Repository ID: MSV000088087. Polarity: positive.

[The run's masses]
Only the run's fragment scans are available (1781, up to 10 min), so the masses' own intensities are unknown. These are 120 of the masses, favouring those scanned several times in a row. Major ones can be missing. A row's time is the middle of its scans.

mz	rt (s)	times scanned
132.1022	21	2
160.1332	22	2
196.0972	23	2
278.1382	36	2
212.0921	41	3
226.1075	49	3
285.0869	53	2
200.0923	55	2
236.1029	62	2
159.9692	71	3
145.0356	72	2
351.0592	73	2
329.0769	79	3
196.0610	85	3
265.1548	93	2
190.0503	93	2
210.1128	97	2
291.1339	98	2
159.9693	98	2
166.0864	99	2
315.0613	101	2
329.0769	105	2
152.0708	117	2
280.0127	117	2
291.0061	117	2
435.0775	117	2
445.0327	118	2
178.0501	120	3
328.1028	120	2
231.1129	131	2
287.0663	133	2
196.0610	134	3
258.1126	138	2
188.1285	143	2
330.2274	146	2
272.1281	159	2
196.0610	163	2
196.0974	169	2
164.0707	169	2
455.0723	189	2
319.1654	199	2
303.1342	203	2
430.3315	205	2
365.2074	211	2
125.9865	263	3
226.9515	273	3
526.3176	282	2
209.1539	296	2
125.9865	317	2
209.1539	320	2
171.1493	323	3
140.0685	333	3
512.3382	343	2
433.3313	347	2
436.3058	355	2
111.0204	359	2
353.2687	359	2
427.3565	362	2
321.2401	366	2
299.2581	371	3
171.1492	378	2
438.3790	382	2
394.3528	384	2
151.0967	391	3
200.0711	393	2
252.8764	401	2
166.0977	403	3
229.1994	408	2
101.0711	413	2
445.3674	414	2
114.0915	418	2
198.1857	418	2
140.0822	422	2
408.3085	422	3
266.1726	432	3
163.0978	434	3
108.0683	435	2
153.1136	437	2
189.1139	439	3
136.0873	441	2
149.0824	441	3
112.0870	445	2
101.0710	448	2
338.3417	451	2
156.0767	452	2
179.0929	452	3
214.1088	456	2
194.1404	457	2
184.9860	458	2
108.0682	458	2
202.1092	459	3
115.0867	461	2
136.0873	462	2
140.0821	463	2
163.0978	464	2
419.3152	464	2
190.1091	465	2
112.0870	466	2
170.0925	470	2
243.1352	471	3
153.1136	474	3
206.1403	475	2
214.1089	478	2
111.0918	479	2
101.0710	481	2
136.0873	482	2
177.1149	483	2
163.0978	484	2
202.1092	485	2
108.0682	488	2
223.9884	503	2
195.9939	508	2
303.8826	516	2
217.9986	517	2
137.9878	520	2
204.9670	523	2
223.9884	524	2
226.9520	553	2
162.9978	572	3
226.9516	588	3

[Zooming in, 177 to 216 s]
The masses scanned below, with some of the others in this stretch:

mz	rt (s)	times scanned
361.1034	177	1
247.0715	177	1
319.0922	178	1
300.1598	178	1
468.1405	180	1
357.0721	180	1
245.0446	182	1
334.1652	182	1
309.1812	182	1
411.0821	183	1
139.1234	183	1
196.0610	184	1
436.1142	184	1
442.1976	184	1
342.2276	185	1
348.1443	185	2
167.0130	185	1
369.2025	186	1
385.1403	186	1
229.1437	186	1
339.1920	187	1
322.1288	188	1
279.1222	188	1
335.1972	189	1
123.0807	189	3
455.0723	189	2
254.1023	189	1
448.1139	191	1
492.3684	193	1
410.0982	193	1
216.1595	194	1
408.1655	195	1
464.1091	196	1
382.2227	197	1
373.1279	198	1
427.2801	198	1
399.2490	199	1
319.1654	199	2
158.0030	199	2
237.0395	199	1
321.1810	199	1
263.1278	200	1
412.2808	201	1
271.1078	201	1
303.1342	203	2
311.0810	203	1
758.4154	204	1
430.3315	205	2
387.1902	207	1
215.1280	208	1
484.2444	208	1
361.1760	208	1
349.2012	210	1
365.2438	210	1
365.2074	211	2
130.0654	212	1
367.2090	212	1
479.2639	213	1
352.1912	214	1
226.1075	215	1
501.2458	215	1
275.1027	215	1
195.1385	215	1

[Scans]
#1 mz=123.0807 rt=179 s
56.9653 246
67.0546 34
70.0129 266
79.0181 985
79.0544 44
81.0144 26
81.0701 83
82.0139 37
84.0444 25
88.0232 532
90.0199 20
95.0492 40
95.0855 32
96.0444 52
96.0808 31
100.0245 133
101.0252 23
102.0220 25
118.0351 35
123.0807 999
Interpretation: Likely formula C8H10O ([M+H]+, ion C8H11O+).

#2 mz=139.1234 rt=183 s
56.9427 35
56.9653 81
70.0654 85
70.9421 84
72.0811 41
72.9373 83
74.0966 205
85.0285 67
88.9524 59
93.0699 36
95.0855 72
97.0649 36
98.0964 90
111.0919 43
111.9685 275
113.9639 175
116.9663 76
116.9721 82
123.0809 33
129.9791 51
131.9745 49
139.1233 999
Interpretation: Ion formula probably C8H15N2+. The call may need more than this one scan.

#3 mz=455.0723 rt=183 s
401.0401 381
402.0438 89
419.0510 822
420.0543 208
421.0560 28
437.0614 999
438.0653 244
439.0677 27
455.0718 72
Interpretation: Losses from the precursor: H2O to 437.0614, 2 H2O to 419.0510, 3 H2O to 401.0401.

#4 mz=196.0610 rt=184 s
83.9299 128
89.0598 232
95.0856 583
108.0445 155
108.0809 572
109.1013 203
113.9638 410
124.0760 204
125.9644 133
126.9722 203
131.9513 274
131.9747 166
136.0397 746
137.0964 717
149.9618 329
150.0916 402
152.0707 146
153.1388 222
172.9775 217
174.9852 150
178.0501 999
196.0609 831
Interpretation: [M+H]+ of C9H9NO4; best candidate, uncertain: N-Acetyl Mesalazine, CC(=O)Nc1ccc(O)c(C(=O)O)c1.

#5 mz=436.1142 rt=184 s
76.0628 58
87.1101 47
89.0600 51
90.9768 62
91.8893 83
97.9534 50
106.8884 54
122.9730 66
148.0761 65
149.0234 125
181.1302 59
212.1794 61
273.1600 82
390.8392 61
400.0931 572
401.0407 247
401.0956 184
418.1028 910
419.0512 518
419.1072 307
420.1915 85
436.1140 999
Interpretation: Losses from the precursor: 2 H2O to 400.0931. Low-mass fragments fit 89.0600 C4H9O2+.

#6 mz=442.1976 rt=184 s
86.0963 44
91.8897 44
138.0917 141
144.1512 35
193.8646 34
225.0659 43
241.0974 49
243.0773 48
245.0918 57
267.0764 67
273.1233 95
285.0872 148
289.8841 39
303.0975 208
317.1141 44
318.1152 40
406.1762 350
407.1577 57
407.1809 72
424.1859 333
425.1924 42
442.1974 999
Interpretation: Likely formula C23H27N3O6 ([M+H]+, ion C23H28N3O6+).
Fragment ions:
442.1974 C23H28N3O6+ precursor
424.1859 C23H26N3O5+ (H2O lost)
406.1762 C23H24N3O4+ (2 H2O lost)
317.1141 C16H17N2O5+
303.0975 C15H15N2O5+
285.0872 C15H13N2O4+
273.1233 C15H17N2O3+
267.0764 C15H11N2O3+
245.0918 C13H13N2O3+
243.0773 C13H11N2O3+
241.0974 C14H13N2O2+
225.0659 C13H9N2O2+
138.0917 C8H12NO+
86.0963 C5H12N+

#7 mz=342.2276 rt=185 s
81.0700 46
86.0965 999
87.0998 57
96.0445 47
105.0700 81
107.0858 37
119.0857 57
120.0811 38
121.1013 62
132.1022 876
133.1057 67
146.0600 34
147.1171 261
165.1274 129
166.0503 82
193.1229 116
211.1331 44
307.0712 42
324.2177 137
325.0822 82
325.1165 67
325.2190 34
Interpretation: Likely formula C18H31NO5 ([M+H]+, ion C18H32NO5+). Likely class: Carboxylic acids and derivatives.
Fragment ions:
324.2177 C18H30NO4+ (H2O lost)
211.1331 C12H19O3+
193.1229 C12H17O2+
166.0503 C8H8NO3+
165.1274 C11H17O+
147.1171 C11H15+
132.1022 C6H14NO2+
121.1013 C9H13+
119.0857 C9H11+
105.0700 C8H9+
96.0445 C5H6NO+
86.0965 C5H12N+
81.0700 C6H9+

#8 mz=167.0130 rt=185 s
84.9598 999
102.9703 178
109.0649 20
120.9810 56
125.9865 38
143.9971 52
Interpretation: Likely inorganic or metal-containing ion.

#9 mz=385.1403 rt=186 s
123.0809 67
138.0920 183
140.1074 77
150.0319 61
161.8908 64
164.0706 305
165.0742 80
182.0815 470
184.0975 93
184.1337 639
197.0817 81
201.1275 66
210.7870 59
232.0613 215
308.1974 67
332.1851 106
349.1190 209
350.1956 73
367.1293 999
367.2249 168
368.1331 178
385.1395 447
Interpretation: Candidate ion formulas, none certain: C20H21N2O6+ 0.50. Losses from the precursor: H2O to 367.1293, 2 H2O to 349.1190. Low-mass fragments fit 140.1074 C8H14NO+, 138.0920 C8H12NO+, 123.0809 C8H11O+.

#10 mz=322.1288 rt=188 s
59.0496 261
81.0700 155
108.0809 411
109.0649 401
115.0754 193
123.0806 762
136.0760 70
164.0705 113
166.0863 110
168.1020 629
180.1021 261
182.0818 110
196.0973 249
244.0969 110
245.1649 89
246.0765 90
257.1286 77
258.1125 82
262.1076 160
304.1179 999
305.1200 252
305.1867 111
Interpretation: Likely formula C16H19NO6 ([M+H]+, ion C16H20NO6+).
Fragment ions:
304.1179 C16H18NO5+ (H2O lost)
262.1076 C14H16NO4+ (C2H4O2 lost)
258.1125 C15H16NO3+ (CH2O2 + H2O lost)
246.0765 C13H12NO4+ (C3H8O2 lost)
244.0969 C14H14NO3+ (C2H6O3 lost)
196.0973 C10H14NO3+
182.0818 C9H12NO3+
180.1021 C10H14NO2+
168.1020 C9H14NO2+
166.0863 C9H12NO2+
164.0705 C9H10NO2+
136.0760 C8H10NO+
123.0806 C8H11O+
115.0754 C6H11O2+
109.0649 C7H9O+
108.0809 C7H10N+
81.0700 C6H9+
59.0496 C3H7O+

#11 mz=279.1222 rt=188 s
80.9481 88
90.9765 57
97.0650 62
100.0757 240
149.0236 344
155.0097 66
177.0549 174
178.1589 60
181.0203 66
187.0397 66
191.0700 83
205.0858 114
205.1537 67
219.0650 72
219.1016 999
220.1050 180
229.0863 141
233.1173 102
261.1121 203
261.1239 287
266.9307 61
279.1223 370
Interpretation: Composition C15H19O5+; not identified further.
Fragment ions:
279.1223 C15H19O5+ precursor
261.1121 C15H17O4+ (H2O lost)
233.1173 C14H17O3+ (CH2O2 lost)
229.0863 C14H13O3+
219.1016 C13H15O3+ (C2H4O2 lost)
219.0650 C12H11O4+ (C3H8O lost)
205.0858 C12H13O3+ (C3H6O2 lost)
191.0700 C11H11O3+ (C4H8O2 lost)
177.0549 C10H9O3+
149.0236 C8H5O3+
97.0650 C6H9O+

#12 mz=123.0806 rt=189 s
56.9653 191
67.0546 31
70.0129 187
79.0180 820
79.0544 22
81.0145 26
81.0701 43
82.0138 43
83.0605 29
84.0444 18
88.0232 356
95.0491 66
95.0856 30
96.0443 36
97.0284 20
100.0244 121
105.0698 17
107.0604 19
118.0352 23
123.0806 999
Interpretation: Likely formula C8H10O ([M+H]+, ion C8H11O+).

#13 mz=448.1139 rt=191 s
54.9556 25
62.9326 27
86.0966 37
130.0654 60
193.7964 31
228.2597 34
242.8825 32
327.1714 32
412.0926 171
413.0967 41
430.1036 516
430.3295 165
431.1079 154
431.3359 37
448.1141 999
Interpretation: Losses from the precursor: H2O to 430.1036, 2 H2O to 412.0926. Low-mass fragments fit 130.0654 C9H8N+, 86.0966 C5H12N+.

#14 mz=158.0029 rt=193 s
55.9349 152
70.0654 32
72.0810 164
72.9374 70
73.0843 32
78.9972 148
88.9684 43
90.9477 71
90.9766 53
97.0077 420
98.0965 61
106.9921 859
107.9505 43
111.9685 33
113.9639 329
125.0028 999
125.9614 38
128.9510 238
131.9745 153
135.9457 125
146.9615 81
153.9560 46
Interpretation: No confident match or formula.

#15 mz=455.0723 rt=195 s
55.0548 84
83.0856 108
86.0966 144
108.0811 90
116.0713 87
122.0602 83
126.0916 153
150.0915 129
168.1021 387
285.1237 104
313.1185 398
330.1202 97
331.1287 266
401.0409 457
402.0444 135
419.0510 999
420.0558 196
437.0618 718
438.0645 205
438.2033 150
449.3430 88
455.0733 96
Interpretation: Best formula C15H15FN8O4S2 as [M+H]+; not identified further.
Fragment ions:
455.0733 C15H16FN8O4S2+ precursor
437.0618 C15H14FN8O3S2+ (H2O lost)
419.0510 C15H12FN8O2S2+ (2 H2O lost)
401.0409 C15H10FN8OS2+ (3 H2O lost)
150.0915 C9H12NO+
126.0916 C7H12NO+
122.0602 C7H8NO+
116.0713 C5H10NO2+
86.0966 C5H12N+
83.0856 C6H11+
55.0548 C4H7+

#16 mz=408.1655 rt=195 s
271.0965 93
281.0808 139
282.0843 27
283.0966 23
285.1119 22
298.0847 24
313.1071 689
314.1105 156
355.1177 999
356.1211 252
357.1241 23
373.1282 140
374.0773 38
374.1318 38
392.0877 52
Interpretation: [M+NH4]+ of C20H22O8; best candidate, uncertain: COc1cc(CCC(=O)O)cc(-c2cc(CCC(=O)O)cc(OC)c2O)c1O. Likely class: Phenylpropanoic acids.
Structure candidates for C20H22O8 [M+NH4]+, most likely first:
COc1cc(CCC(=O)O)cc(-c2cc(CCC(=O)O)cc(OC)c2O)c1O, p=0.64
something else, p=0.36
Fragment ions:
373.1282 C20H21O7+ (H2O + NH3 lost)
355.1177 C20H19O6+ (2 H2O + NH3 lost)
313.1071 C18H17O5+
281.0808 C17H13O4+
271.0965 C16H15O4+

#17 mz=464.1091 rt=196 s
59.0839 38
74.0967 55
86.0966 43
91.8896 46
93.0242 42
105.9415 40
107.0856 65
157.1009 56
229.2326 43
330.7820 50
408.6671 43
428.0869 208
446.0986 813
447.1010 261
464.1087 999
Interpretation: Losses from the precursor: H2O to 446.0986. Low-mass fragments fit 157.1009 C12H13+, 107.0856 C8H11+, 86.0966 C5H12N+, 74.0967 C4H12N+.

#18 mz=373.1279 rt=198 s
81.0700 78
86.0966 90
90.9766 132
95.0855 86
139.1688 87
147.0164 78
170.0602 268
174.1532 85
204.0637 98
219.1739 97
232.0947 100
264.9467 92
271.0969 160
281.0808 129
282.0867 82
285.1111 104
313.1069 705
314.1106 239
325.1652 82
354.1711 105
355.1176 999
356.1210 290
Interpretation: Comes out with scan 16, and the two masses fit one molecule, C20H22O8, as [M+NH4]+ there and [M+H-H2O]+ here. The ion is then C20H21O7+.
Fragment ions:
355.1176 C20H19O6+ (H2O lost)
313.1069 C18H17O5+ (C2H4O2 lost)
281.0808 C17H13O4+ (C3H8O3 lost)
271.0969 C16H15O4+
95.0855 C7H11+
81.0700 C6H9+

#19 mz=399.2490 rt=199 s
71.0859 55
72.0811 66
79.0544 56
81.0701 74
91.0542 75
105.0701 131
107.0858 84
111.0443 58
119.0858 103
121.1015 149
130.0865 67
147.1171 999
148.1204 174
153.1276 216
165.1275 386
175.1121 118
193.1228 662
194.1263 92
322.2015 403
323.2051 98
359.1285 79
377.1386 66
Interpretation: Ion formula probably C20H35N2O6+. This ion alone may not settle the call.
Fragment ions:
322.2015 C18H28NO4+ (C2H7NO2 lost)
193.1228 C12H17O2+
175.1121 C12H15O+
165.1275 C11H17O+
153.1276 C10H17O+
147.1171 C11H15+
130.0865 C6H12NO2+
121.1015 C9H13+
119.0858 C9H11+
111.0443 C6H7O2+
107.0858 C8H11+
105.0701 C8H9+
91.0542 C7H7+
81.0701 C6H9+
79.0544 C6H7+
72.0811 C4H10N+
71.0859 C5H11+

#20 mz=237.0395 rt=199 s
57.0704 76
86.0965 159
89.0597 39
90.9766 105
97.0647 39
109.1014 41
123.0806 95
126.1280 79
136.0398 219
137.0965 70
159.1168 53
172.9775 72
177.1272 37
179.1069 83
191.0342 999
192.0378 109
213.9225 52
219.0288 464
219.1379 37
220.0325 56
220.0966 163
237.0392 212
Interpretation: Losses from the precursor: H2O to 219.0288, CH2O2 to 191.0342.

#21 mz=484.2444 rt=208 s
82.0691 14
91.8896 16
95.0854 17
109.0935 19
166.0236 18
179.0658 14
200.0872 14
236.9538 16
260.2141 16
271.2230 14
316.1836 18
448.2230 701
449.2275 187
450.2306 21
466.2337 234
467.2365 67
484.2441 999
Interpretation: Composition C26H34N3O6+; not identified further.
Fragment ions:
484.2441 C26H34N3O6+ precursor
466.2337 C26H32N3O5+ (H2O lost)
448.2230 C26H30N3O4+ (2 H2O lost)

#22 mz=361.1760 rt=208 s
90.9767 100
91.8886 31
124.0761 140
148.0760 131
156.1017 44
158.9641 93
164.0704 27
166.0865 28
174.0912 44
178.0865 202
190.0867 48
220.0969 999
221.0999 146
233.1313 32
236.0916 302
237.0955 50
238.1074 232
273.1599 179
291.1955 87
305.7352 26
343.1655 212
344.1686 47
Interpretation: Likely formula C19H24N2O5 ([M+H]+, ion C19H25N2O5+).
Fragment ions:
343.1655 C19H23N2O4+ (H2O lost)
273.1599 C16H21N2O2+ (C3H4O3 lost)
238.1074 C12H16NO4+
236.0916 C12H14NO4+
220.0969 C12H14NO3+
190.0867 C11H12NO2+
178.0865 C10H12NO2+
174.0912 C11H12NO+
156.1017 C8H14NO2+
148.0760 C9H10NO+
124.0761 C7H10NO+

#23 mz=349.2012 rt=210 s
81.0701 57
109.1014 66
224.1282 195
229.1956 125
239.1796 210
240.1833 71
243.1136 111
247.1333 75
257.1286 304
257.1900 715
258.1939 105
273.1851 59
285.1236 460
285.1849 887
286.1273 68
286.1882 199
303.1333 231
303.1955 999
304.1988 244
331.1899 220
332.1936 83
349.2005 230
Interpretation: Likely formula C20H28O5 ([M+H]+, ion C20H29O5+).
Structure candidates for C20H28O5 [M+H]+, most likely first:
Gibberellin A53, C=C1CC23CC1(O)CCC2C1(C)CCCC(C)(C(=O)O)C1C3C(=O)O, p=0.09
C=C1CC23CC1CCC2C1(CO)CCCC(C)(C(=O)O)C1C3C(=O)O, p=0.07
C=C1CC2(C=O)CC1CCC2C1(C)CCCC(C)(C(=O)O)C1C(=O)O, p=0.03
something else, p=0.81
Fragment ions:
349.2005 C20H29O5+ precursor
331.1899 C20H27O4+ (H2O lost)
303.1955 C19H27O3+ (CH2O2 lost)
285.1849 C19H25O2+ (CH2O2 + H2O lost)
273.1851 C18H25O2+ (C2H4O3 lost)
257.1900 C18H25O+ (C2H4O4 lost)
247.1333 C15H19O3+
239.1796 C18H23+
229.1956 C17H25+
109.1014 C8H13+
81.0701 C6H9+

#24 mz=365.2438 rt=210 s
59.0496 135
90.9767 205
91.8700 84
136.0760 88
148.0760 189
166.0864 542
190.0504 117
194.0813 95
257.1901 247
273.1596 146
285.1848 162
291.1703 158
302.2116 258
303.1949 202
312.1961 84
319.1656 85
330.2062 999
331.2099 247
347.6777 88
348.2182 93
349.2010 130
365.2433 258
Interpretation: Likely formula C20H29NO4 ([M+NH4]+, ion C20H33N2O4+).
Fragment ions:
365.2433 C20H33N2O4+ precursor
348.2182 C20H30NO4+ (NH3 lost)
330.2062 C20H28NO3+ (H2O + NH3 lost)
312.1961 C20H26NO2+ (2 H2O + NH3 lost)
303.1949 C19H27O3+ (CH6N2O lost)
302.2116 C19H28NO2+ (CH5NO2 lost)
291.1703 C16H23N2O3+ (C4H10O lost)
285.1848 C19H25O2+
257.1901 C18H25O+
194.0813 C10H12NO3+
190.0504 C10H8NO3+
166.0864 C9H12NO2+
148.0760 C9H10NO+
136.0760 C8H10NO+
59.0496 C3H7O+

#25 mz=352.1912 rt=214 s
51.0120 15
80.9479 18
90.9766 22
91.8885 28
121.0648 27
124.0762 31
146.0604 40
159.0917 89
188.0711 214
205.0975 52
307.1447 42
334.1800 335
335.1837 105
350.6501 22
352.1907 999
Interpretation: Ion formula probably C22H26NO3+.
Fragment ions:
352.1907 C22H26NO3+ precursor
334.1800 C22H24NO2+ (H2O lost)
188.0711 C11H10NO2+
146.0604 C9H8NO+
124.0762 C7H10NO+
121.0648 C8H9O+

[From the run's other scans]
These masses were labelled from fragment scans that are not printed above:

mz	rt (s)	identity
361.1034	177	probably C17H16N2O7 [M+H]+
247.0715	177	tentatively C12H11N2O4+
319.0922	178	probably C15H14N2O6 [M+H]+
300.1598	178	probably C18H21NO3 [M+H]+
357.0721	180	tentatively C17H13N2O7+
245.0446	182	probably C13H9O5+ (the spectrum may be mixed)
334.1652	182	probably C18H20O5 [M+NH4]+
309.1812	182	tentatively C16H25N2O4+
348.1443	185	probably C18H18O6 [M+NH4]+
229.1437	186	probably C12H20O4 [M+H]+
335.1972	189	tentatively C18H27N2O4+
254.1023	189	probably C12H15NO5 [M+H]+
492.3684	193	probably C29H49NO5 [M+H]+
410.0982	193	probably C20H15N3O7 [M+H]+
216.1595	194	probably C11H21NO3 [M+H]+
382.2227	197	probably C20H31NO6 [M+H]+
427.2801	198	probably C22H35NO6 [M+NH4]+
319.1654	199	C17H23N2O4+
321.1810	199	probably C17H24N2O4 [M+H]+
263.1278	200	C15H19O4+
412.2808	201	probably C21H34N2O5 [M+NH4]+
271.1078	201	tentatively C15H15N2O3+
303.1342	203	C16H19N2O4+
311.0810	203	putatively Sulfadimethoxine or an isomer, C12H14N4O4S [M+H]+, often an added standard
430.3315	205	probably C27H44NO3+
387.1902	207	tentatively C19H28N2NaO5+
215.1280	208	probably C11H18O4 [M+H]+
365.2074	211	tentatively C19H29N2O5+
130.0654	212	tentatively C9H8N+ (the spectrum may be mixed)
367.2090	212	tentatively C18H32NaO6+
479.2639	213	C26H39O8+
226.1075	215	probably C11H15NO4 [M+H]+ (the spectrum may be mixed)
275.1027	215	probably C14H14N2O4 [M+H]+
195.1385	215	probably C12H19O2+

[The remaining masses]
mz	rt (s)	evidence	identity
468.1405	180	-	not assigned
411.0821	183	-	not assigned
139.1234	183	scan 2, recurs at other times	tentatively C8H15N2+ (perhaps background, or a peak's tail)
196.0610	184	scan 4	tentatively N-Acetyl Mesalazine, C9H9NO4 [M+H]+
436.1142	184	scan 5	not assigned
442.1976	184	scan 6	probably C23H27N3O6 [M+H]+
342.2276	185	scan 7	probably C18H31NO5 [M+H]+
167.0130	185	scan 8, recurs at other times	probably an inorganic or metal-containing ion (perhaps background, or a peak's tail)
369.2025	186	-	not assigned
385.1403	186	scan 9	not assigned
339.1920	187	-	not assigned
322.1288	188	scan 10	probably C16H19NO6 [M+H]+
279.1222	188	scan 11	C15H19O5+
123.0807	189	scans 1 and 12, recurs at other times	probably C8H10O [M+H]+ (perhaps background, or a peak's tail)
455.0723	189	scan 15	probably C15H15FN8O4S2 [M+H]+
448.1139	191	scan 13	not assigned
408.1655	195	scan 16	tentatively COc1cc(CCC(=O)O)cc(-c2cc(CCC(=O)O)cc(OC)c2O)c1O, C20H22O8 [M+NH4]+
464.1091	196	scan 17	not assigned
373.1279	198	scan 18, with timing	probably [M+H-H2O]+ of the molecule that gives 408.1655 (C20H22O8)
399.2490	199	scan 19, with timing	probably [M+NH4]+ of the molecule that gives 382.2227 (C20H31NO6)
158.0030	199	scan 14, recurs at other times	not assigned (perhaps background, or a peak's tail)
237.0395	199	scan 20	not assigned
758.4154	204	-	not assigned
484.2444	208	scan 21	C26H34N3O6+
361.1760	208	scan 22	probably C19H24N2O5 [M+H]+
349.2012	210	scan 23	probably C20H28O5 [M+H]+
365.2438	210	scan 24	probably C20H29NO4 [M+NH4]+
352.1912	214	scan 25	tentatively C22H26NO3+
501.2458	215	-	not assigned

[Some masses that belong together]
- At 195 s, 2 masses probably come from one molecule, tentatively COc1cc(CCC(=O)O)cc(-c2cc(CCC(=O)O)cc(OC)c2O)c1O (C20H22O8): 408.1655 [M+NH4]+ and 373.1279 [M+H-H2O]+.
- At 197 s, 2 masses probably come from one molecule, C20H31NO6: 382.2227 [M+H]+ and 399.2490 [M+NH4]+.